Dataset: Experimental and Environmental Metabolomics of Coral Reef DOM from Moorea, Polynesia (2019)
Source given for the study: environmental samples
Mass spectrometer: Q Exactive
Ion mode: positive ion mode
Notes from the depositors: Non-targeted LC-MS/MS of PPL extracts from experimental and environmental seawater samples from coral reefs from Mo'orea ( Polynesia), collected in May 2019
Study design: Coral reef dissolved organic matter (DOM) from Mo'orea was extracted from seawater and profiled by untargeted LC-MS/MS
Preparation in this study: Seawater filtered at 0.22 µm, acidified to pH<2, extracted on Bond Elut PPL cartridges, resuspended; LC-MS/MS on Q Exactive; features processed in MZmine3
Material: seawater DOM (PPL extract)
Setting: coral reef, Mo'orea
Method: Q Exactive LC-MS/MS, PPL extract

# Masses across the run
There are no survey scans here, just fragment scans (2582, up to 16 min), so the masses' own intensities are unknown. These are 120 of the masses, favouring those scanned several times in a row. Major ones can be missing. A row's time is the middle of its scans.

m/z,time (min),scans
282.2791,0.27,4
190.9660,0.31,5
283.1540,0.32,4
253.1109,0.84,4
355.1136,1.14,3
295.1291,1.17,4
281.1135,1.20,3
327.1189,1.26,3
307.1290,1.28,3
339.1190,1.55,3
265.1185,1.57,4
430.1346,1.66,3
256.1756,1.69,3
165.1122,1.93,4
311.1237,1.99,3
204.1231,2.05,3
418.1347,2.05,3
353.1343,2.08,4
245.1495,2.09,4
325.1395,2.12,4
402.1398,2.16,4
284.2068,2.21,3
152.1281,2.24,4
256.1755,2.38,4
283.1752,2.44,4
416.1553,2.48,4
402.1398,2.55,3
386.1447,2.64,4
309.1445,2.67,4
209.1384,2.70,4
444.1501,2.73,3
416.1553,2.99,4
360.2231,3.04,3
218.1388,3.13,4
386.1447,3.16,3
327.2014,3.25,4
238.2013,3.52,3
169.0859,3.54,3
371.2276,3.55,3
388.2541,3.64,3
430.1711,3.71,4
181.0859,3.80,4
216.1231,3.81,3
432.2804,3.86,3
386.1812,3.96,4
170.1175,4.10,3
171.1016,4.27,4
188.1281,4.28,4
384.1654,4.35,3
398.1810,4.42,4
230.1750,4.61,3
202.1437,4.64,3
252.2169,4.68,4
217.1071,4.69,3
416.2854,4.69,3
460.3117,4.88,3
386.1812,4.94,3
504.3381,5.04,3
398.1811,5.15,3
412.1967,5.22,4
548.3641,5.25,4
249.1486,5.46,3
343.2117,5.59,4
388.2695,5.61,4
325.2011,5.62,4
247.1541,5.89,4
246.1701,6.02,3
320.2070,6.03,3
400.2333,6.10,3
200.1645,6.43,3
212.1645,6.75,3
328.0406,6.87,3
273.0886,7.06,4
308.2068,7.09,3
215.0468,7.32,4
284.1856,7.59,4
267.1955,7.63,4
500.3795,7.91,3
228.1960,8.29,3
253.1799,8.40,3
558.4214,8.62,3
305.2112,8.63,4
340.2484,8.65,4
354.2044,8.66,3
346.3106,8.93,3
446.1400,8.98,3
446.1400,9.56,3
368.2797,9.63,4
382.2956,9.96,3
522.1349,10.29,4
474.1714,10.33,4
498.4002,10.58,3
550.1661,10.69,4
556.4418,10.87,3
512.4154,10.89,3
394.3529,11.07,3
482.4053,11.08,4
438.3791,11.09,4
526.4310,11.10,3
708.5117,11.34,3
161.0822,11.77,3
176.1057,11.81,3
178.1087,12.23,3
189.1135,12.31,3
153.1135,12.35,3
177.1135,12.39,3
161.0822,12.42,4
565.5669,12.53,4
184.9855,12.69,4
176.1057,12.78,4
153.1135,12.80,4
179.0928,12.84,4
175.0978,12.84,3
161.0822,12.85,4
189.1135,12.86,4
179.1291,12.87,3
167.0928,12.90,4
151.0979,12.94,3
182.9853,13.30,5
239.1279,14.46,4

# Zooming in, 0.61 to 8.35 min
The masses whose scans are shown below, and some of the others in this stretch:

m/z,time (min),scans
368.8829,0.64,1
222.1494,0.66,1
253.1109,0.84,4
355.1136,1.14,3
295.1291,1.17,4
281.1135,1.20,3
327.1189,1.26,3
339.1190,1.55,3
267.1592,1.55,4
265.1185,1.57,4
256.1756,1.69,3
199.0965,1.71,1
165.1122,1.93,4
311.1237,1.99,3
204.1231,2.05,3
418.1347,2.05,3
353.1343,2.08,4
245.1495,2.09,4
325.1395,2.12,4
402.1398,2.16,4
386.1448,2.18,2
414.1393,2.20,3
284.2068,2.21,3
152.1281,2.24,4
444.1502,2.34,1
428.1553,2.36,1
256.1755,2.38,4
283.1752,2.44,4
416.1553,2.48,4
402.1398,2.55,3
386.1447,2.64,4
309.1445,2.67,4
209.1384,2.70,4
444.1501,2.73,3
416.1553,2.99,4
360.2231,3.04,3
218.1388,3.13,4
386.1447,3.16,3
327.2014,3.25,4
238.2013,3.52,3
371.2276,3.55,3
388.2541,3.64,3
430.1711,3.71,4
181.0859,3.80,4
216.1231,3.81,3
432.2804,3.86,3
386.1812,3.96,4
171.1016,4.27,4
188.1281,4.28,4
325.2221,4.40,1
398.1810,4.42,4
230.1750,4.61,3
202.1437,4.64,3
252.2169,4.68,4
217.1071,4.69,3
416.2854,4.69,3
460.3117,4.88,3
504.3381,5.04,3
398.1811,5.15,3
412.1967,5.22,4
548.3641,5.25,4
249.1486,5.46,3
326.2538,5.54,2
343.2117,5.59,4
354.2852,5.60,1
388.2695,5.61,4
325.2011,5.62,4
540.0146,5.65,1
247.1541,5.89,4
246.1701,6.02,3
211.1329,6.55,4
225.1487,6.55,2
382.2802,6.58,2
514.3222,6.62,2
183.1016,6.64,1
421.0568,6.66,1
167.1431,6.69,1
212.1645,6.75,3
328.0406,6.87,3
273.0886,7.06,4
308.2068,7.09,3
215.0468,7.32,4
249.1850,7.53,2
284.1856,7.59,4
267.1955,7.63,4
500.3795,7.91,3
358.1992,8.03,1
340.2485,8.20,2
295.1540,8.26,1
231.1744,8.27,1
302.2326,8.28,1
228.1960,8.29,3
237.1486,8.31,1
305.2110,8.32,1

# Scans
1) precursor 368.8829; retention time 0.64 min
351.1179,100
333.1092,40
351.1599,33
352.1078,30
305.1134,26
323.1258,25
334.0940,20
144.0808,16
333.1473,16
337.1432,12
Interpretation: Small ions: 144.0808 C10H10N+. No formula scored well. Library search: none.

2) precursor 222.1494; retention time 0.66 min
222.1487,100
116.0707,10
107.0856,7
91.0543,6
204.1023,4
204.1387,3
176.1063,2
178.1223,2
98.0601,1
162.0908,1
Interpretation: Best ion formula, uncertain: C13H20NO2+.
Annotated peaks: m/z 222.1487 precursor | m/z 204.1387 C13H18NO+ loss of H2O | m/z 178.1223 C11H16NO+ loss of C2H4O | m/z 176.1063 C11H14NO+ loss of C2H6O | m/z 162.0908 C10H12NO+ loss of C3H8O | m/z 116.0707 C5H10NO2+ | m/z 107.0856 C8H11+ | m/z 98.0601 C5H8NO+ | m/z 91.0543 C7H7+

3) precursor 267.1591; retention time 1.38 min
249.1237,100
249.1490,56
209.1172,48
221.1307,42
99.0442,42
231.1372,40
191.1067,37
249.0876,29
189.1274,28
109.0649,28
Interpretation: Composition C15H23O4+; not identified further.
Annotated peaks: m/z 249.1490 C15H21O3+ loss of H2O | m/z 231.1372 C15H19O2+ loss of 2 H2O | m/z 209.1172 C12H17O3+ loss of C3H6O | m/z 191.1067 C12H15O2+ loss of C3H8O2 | m/z 189.1274 C13H17O+ loss of C2H6O3 | m/z 109.0649 C7H9O+ | m/z 99.0442 C5H7O2+

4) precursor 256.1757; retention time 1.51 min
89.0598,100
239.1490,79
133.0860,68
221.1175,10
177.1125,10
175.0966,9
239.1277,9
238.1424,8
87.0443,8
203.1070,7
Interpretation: [M+NH4]+ of C10H22O6, probably pentaethylene glycol, OCCOCCOCCOCCOCCO.
Annotated peaks: m/z 239.1490 C10H23O6+ loss of NH3 | m/z 177.1125 C8H17O4+ | m/z 175.0966 C8H15O4+ | m/z 133.0860 C6H13O3+ | m/z 89.0598 C4H9O2+ | m/z 87.0443 C4H7O2+
Possible structures for C10H22O6 [M+NH4]+ (probability): pentaethylene glycol, OCCOCCOCCOCCOCCO (0.88) | other (0.12)

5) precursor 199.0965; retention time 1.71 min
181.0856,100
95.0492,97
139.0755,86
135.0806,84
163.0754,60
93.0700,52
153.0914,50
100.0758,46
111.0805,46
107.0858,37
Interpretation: Likely formula C10H14O4 ([M+H]+, ion C10H15O4+).
Annotated peaks: m/z 181.0856 C10H13O3+ loss of H2O | m/z 163.0754 C10H11O2+ loss of 2 H2O | m/z 153.0914 C9H13O2+ loss of CH2O2 | m/z 139.0755 C8H11O2+ loss of C2H4O2 | m/z 135.0806 C9H11O+ loss of CH2O2 + H2O | m/z 111.0805 C7H11O+ loss of C3H4O3 | m/z 107.0858 C8H11+ loss of C2H4O4 | m/z 95.0492 C6H7O+ | m/z 93.0700 C7H9+

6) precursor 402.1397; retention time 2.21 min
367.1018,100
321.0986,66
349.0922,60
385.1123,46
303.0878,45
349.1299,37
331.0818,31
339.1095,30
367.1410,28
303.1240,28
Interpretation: Likely formula C17H20O10 ([M+NH4]+, ion C17H24NO10+).

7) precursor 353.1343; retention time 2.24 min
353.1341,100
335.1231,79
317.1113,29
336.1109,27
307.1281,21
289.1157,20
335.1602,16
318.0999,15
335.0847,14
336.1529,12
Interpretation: Best ion formula, uncertain: C16H21N2O7+.
Annotated peaks: m/z 353.1341 precursor | m/z 335.1231 C16H19N2O6+ loss of H2O | m/z 307.1281 C15H19N2O5+ loss of CH2O2 | m/z 289.1157 C12H19NO7+•

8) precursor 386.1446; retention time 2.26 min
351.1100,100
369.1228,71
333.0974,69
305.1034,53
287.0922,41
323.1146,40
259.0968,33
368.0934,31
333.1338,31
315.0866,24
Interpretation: Composition C17H24NO9+; not identified further. This scan alone may not settle the call.

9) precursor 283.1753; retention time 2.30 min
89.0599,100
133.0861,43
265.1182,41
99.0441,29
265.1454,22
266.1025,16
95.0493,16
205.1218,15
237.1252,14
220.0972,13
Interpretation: Small ions: 133.0861 C6H13O3+, 89.0599 C4H9O2+. No formula scored well. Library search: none.

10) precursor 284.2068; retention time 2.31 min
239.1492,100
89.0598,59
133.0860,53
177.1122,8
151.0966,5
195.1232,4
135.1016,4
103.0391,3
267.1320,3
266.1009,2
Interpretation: [M+NH4]+ of C12H26O6; best candidate, uncertain: 3,6,9,12,15-Pentaoxaheptadecan-1-ol, CCOCCOCCOCCOCCOCCO. Class: Organooxygen compounds.
Annotated peaks: m/z 239.1492 C10H23O6+ loss of C2H7N | m/z 151.0966 C6H15O4+ | m/z 133.0860 C6H13O3+ | m/z 89.0598 C4H9O2+
Possible structures for C12H26O6 [M+NH4]+ (probability): 3,6,9,12,15-Pentaoxaheptadecan-1-ol, CCOCCOCCOCCOCCOCCO (0.54) | other (0.46)

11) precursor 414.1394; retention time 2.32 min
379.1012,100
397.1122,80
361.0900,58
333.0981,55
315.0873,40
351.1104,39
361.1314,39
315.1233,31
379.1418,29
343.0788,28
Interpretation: Likely formula C18H20O10 ([M+NH4]+, ion C18H24NO10+).

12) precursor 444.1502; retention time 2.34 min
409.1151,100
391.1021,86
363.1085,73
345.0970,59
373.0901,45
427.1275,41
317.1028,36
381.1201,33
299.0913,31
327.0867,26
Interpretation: Likely formula C19H22O11 ([M+NH4]+, ion C19H26NO11+).
Annotated peaks: m/z 391.1021 C19H19O9+ loss of 2 H2O + NH3 | m/z 363.1085 C18H19O8+ | m/z 345.0970 C18H17O7+ | m/z 327.0867 C18H15O6+ | m/z 317.1028 C17H17O6+ | m/z 299.0913 C17H15O5+

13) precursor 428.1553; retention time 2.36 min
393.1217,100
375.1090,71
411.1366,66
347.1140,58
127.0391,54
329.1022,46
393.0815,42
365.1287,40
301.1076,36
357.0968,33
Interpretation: Likely formula C19H22O10 ([M+NH4]+, ion C19H26NO10+).

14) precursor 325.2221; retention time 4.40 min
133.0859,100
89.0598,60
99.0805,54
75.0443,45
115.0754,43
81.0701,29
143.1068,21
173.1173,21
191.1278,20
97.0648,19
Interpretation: Likely formula C15H32O7 ([M+H]+, ion C15H33O7+).
Annotated peaks: m/z 191.1278 C9H19O4+ | m/z 173.1173 C9H17O3+ | m/z 143.1068 C8H15O2+ | m/z 133.0859 C6H13O3+ | m/z 115.0754 C6H11O2+ | m/z 99.0805 C6H11O+ | m/z 97.0648 C6H9O+ | m/z 89.0598 C4H9O2+ | m/z 81.0701 C6H9+ | m/z 75.0443 C3H7O2+
Possible structures for C15H32O7 [M+H]+ (probability): CC(O)COCC(COCC(C)OCC(C)O)OCC(C)O (0.10) | other (0.90)

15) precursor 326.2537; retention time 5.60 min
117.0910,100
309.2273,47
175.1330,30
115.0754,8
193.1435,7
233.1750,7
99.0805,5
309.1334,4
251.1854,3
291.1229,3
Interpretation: Tentatively PPG (5), CC(O)COC(C)COC(C)COC(C)COC(C)CO or a related isomer (C15H32O6, [M+NH4]+).
Annotated peaks: m/z 309.2273 C15H33O6+ loss of NH3 | m/z 233.1750 C12H25O4+ | m/z 193.1435 C9H21O4+ | m/z 175.1330 C9H19O3+ | m/z 117.0910 C6H13O2+ | m/z 115.0754 C6H11O2+ | m/z 99.0805 C6H11O+
Possible structures for C15H32O6 [M+NH4]+ (probability): PPG (5), CC(O)COC(C)COC(C)COC(C)COC(C)CO (0.33) | OCCCOCCCOCCCOCCCOCCCO (0.22) | CC(O)COCC(C)OCC(C)OCC(C)OCC(C)O (in silico) (0.06) | CC(O)COC(C)COCC(C)OCC(C)OCC(C)O (0.04) | CC(O)COCC(C)OC(C)COCC(C)OC(C)CO (0.03) | other (0.32)

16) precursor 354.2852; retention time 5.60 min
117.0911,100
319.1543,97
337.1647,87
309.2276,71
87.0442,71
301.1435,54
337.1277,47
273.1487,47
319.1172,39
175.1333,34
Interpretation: Likely formula C17H36O6 ([M+NH4]+, ion C17H40NO6+). Some main peaks are unassigned, so the spectrum may be mixed.

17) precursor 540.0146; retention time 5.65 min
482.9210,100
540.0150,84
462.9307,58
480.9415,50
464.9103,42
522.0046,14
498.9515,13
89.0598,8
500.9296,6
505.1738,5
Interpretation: Precursor loses H2O to 522.0046, C3H9N to 480.9415. Small ions: 89.0598 C4H9O2+. No formula scored well. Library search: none.

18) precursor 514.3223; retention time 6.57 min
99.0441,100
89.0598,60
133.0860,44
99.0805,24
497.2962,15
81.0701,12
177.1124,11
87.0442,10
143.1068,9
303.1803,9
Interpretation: Likely formula C23H44O11 ([M+NH4]+, ion C23H48NO11+).
Annotated peaks: m/z 497.2962 C23H45O11+ loss of NH3 | m/z 177.1124 C8H17O4+ | m/z 143.1068 C8H15O2+ | m/z 133.0860 C6H13O3+ | m/z 99.0805 C6H11O+ | m/z 99.0441 C5H7O2+ | m/z 89.0598 C4H9O2+ | m/z 87.0442 C4H7O2+ | m/z 81.0701 C6H9+

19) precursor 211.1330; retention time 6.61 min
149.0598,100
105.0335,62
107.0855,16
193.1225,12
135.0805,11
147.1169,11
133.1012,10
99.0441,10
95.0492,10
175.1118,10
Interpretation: Composition C12H19O3+; not identified further.
Annotated peaks: m/z 193.1225 C12H17O2+ loss of H2O | m/z 175.1118 C12H15O+ loss of 2 H2O | m/z 149.0598 C9H9O2+ | m/z 147.1169 C11H15+ loss of CH2O2 + H2O | m/z 135.0805 C9H11O+ loss of C3H8O2 | m/z 133.1012 C10H13+ loss of C2H6O3 | m/z 107.0855 C8H11+ | m/z 105.0335 C7H5O+ | m/z 99.0441 C5H7O2+ | m/z 95.0492 C6H7O+

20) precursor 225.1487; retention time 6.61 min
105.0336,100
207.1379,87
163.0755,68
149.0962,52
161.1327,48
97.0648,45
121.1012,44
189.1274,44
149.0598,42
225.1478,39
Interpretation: Composition C13H21O3+; not identified further.
Annotated peaks: m/z 225.1478 precursor | m/z 207.1379 C13H19O2+ loss of H2O | m/z 189.1274 C13H17O+ loss of 2 H2O | m/z 163.0755 C10H11O2+ | m/z 161.1327 C12H17+ loss of CH2O2 + H2O | m/z 149.0962 C10H13O+ loss of C3H8O2 | m/z 121.1012 C9H13+ | m/z 105.0336 C7H5O+ | m/z 97.0648 C6H9O+

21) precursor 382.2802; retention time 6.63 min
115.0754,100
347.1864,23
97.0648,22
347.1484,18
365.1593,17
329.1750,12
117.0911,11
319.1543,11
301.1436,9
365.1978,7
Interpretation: Likely formula C18H36O7 ([M+NH4]+, ion C18H40NO7+).
Annotated peaks: m/z 117.0911 C6H13O2+ | m/z 115.0754 C6H11O2+ | m/z 97.0648 C6H9O+

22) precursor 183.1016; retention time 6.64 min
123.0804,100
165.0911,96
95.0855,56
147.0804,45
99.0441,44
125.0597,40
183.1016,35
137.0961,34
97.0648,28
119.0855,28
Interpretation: Composition C10H15O3+; not identified further.
Annotated peaks: m/z 183.1016 precursor | m/z 165.0911 C10H13O2+ loss of H2O | m/z 147.0804 C10H11O+ loss of 2 H2O | m/z 137.0961 C9H13O+ loss of CH2O2 | m/z 125.0597 C7H9O2+ loss of C3H6O | m/z 123.0804 C8H11O+ loss of C2H4O2 | m/z 119.0855 C9H11+ loss of CH2O2 + H2O | m/z 99.0441 C5H7O2+ loss of C5H8O | m/z 97.0648 C6H9O+ loss of C4H6O2 | m/z 95.0855 C7H11+ loss of C3H4O3

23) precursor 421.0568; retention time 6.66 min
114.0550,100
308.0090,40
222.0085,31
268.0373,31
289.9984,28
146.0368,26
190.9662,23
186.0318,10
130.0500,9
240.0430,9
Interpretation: Small ions: 130.0500 C5H8NO3+, 114.0550 C5H8NO2+. Candidate ion formulas, none certain: C16H19Cl2N2O7+, score 0.23. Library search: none.

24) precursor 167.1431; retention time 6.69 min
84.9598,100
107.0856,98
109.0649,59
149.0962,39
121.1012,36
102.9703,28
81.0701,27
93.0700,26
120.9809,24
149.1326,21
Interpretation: Composition C11H19O+; not identified further. Possibly formed in the source.
Annotated peaks: m/z 149.1326 C11H17+ loss of H2O | m/z 121.1012 C9H13+ loss of C2H6O | m/z 109.0649 C7H9O+ loss of C4H10 | m/z 107.0856 C8H11+ loss of C3H8O | m/z 93.0700 C7H9+ loss of C4H10O | m/z 81.0701 C6H9+ loss of C5H10O

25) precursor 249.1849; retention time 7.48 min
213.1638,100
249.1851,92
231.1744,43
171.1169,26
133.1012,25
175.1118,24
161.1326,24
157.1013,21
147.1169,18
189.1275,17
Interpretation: Composition C16H25O2+; not identified further. This scan alone may not settle the call.
Annotated peaks: m/z 249.1851 precursor | m/z 231.1744 C16H23O+ loss of H2O | m/z 213.1638 C16H21+ loss of 2 H2O | m/z 189.1275 C13H17O+ loss of C3H8O | m/z 175.1118 C12H15O+ loss of C4H10O | m/z 171.1169 C13H15+ | m/z 161.1326 C12H17+ loss of C4H8O2 | m/z 147.1169 C11H15+ | m/z 133.1012 C10H13+

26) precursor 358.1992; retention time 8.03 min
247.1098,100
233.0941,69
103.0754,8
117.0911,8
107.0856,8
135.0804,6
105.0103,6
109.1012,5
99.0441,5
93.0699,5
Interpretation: Small ions: 135.0804 C9H11O+, 117.0911 C6H13O2+, 109.1012 C8H13+, 107.0856 C8H11+, 103.0754 C5H11O2+, 99.0441 C5H7O2+. No formula scored well. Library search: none.

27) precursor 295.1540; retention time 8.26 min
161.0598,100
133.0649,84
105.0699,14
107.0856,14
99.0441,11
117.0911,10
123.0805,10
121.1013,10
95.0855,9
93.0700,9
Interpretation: Likely formula C16H22O5 ([M+H]+, ion C16H23O5+).
Annotated peaks: m/z 161.0598 C10H9O2+ | m/z 133.0649 C9H9O+ | m/z 123.0805 C8H11O+ | m/z 121.1013 C9H13+ | m/z 117.0911 C6H13O2+ | m/z 107.0856 C8H11+ | m/z 105.0699 C8H9+ | m/z 99.0441 C5H7O2+ | m/z 95.0855 C7H11+ | m/z 93.0700 C7H9+

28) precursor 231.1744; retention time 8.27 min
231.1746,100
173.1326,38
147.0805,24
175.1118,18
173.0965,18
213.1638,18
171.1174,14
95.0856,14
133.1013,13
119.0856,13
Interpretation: Composition C16H23O+; not identified further.
Annotated peaks: m/z 231.1746 precursor | m/z 213.1638 C16H21+ loss of H2O | m/z 175.1118 C12H15O+ loss of C4H8 | m/z 173.1326 C13H17+ loss of C3H6O | m/z 173.0965 C12H13O+ loss of C4H10 | m/z 171.1174 C13H15+ loss of C3H8O | m/z 147.0805 C10H11O+ loss of C6H12 | m/z 133.1013 C10H13+ loss of C6H10O | m/z 119.0856 C9H11+ | m/z 95.0856 C7H11+

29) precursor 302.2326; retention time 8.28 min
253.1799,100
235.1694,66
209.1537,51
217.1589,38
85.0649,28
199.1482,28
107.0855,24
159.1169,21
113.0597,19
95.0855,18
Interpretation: Composition C16H32NO4+; not identified further.
Annotated peaks: m/z 253.1799 C15H25O3+ | m/z 235.1694 C15H23O2+ | m/z 217.1589 C15H21O+ | m/z 209.1537 C13H21O2+ | m/z 199.1482 C15H19+ | m/z 159.1169 C12H15+ | m/z 113.0597 C6H9O2+ | m/z 107.0855 C8H11+ | m/z 95.0855 C7H11+ | m/z 85.0649 C5H9O+

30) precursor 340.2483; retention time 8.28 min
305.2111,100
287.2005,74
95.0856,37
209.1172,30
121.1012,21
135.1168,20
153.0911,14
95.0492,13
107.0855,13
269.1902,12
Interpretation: Likely formula C19H30O4 ([M+NH4]+, ion C19H34NO4+).
Annotated peaks: m/z 305.2111 C19H29O3+ loss of H2O + NH3 | m/z 287.2005 C19H27O2+ loss of 2 H2O + NH3 | m/z 269.1902 C19H25O+ | m/z 209.1172 C12H17O3+ | m/z 153.0911 C9H13O2+ | m/z 135.1168 C10H15+ | m/z 121.1012 C9H13+ | m/z 107.0855 C8H11+ | m/z 95.0856 C7H11+ | m/z 95.0492 C6H7O+

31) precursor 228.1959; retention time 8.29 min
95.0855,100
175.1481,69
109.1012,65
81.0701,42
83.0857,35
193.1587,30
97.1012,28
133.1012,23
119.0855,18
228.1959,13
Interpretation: Composition C13H26NO2+; not identified further.
Annotated peaks: m/z 228.1959 precursor | m/z 193.1587 C13H21O+ loss of H2O + NH3 | m/z 175.1481 C13H19+ loss of 2 H2O + NH3 | m/z 133.1012 C10H13+ | m/z 119.0855 C9H11+ | m/z 109.1012 C8H13+ | m/z 97.1012 C7H13+ | m/z 95.0855 C7H11+ | m/z 83.0857 C6H11+ | m/z 81.0701 C6H9+

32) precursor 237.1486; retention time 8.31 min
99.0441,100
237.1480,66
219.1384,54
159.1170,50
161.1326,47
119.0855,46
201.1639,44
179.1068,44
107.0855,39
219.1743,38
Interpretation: Composition C14H21O3+; not identified further.
Annotated peaks: m/z 237.1480 precursor | m/z 219.1384 C14H19O2+ loss of H2O | m/z 179.1068 C11H15O2+ loss of C3H6O | m/z 161.1326 C12H17+ loss of C2H4O3 | m/z 159.1170 C12H15+ loss of C2H6O3 | m/z 119.0855 C9H11+ | m/z 107.0855 C8H11+ | m/z 99.0441 C5H7O2+

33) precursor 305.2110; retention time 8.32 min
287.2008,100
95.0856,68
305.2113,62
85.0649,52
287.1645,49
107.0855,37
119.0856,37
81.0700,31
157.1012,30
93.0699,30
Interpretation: Composition C19H29O3+; not identified further.
Annotated peaks: m/z 305.2113 precursor | m/z 287.2008 C19H27O2+ loss of H2O | m/z 157.1012 C12H13+ | m/z 119.0856 C9H11+ | m/z 107.0855 C8H11+ | m/z 95.0856 C7H11+ | m/z 93.0699 C7H9+ | m/z 85.0649 C5H9O+ | m/z 81.0700 C6H9+

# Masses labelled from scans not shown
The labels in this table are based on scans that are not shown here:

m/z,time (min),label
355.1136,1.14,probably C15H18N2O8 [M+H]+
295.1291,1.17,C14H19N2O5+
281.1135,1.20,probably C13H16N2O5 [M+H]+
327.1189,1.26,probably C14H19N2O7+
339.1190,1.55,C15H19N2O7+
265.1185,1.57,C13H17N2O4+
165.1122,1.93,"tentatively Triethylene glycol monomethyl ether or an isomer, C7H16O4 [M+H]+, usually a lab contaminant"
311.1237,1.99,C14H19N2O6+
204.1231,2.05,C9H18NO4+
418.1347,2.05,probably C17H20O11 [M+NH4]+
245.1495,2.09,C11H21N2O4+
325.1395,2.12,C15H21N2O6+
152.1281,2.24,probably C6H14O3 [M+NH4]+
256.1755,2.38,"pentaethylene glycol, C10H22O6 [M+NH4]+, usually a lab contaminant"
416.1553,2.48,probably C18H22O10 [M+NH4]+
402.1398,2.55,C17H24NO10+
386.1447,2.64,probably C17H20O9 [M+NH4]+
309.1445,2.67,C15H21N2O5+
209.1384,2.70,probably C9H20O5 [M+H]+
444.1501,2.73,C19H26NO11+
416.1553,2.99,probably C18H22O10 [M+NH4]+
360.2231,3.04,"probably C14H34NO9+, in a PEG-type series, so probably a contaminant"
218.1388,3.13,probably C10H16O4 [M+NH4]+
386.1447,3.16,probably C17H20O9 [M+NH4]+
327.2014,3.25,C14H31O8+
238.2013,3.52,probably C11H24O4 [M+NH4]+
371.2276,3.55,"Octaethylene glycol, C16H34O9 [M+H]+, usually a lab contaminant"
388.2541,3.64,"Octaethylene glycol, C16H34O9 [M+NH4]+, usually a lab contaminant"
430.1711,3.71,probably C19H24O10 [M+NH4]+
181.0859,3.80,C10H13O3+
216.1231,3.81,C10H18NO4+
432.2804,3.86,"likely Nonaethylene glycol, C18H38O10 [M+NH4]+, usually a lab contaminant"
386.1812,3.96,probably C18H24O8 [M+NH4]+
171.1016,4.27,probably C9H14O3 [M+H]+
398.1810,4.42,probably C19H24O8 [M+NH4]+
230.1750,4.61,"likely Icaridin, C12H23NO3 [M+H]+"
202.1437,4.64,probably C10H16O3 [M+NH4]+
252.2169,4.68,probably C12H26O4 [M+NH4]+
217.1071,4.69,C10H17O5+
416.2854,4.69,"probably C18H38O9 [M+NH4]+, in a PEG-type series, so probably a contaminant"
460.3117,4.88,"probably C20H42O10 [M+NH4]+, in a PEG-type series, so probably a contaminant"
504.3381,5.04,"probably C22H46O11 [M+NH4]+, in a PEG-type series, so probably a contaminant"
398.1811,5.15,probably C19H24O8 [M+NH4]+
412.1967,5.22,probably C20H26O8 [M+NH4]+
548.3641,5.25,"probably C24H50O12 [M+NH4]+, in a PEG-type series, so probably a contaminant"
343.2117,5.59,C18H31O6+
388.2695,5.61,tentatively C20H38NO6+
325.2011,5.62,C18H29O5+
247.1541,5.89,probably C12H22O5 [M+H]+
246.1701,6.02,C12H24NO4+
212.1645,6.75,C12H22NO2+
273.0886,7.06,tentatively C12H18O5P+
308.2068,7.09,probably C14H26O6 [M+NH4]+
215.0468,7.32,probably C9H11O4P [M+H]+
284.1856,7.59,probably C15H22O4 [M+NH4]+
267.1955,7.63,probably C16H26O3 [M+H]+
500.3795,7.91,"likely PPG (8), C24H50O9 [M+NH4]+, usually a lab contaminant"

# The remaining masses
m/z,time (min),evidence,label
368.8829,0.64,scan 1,unassigned
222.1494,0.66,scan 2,tentatively C13H20NO2+
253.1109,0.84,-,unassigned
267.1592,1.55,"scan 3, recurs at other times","C15H23O4+ (perhaps background, or a peak's tail)"
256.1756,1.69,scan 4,"likely pentaethylene glycol, C10H22O6 [M+NH4]+, usually a lab contaminant"
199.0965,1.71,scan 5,probably C10H14O4 [M+H]+
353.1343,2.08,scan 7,tentatively C16H21N2O7+
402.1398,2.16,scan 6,probably C17H20O10 [M+NH4]+
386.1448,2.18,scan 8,probably C17H24NO9+
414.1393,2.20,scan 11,probably C18H20O10 [M+NH4]+
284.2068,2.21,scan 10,"tentatively 3,6,9,12,15-Pentaoxaheptadecan-1-ol, C12H26O6 [M+NH4]+, usually a lab contaminant"
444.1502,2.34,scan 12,probably C19H22O11 [M+NH4]+
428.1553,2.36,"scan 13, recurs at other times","probably C19H22O10 [M+NH4]+ (perhaps background, or a peak's tail)"
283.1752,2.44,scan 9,unassigned
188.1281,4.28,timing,probably [M+NH4]+ of the molecule that gives 171.1016 (C9H14O3)
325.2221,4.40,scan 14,probably C15H32O7 [M+H]+
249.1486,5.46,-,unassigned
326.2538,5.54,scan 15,"tentatively PPG (5) or an isomer, C15H32O6 [M+NH4]+, usually a lab contaminant"
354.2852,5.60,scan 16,probably C17H36O6 [M+NH4]+ (the spectrum may be mixed)
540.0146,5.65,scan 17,unassigned
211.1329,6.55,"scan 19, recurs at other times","C12H19O3+ (perhaps background, or a peak's tail)"
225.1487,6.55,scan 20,C13H21O3+
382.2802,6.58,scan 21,probably C18H36O7 [M+NH4]+
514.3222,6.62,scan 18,"probably C23H44O11 [M+NH4]+, in a PEG-type series, so probably a contaminant"
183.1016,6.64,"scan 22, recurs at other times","C10H15O3+ (perhaps background, or a peak's tail)"
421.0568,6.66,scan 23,unassigned
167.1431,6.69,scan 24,C11H19O+
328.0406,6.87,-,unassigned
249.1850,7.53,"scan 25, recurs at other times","probably C16H25O2+ (perhaps background, or a peak's tail)"
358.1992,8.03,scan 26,unassigned
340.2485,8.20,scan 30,probably C19H30O4 [M+NH4]+
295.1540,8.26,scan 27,probably C16H22O5 [M+H]+
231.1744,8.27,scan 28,C16H23O+
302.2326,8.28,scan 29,C16H32NO4+
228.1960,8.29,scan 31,C13H26NO2+
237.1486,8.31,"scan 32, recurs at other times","C14H21O3+ (perhaps background, or a peak's tail)"
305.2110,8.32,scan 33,C19H29O3+

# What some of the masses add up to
- At 4.27 min, 2 masses probably come from one molecule, C9H14O3: 171.1016 [M+H]+ and 188.1281 [M+NH4]+.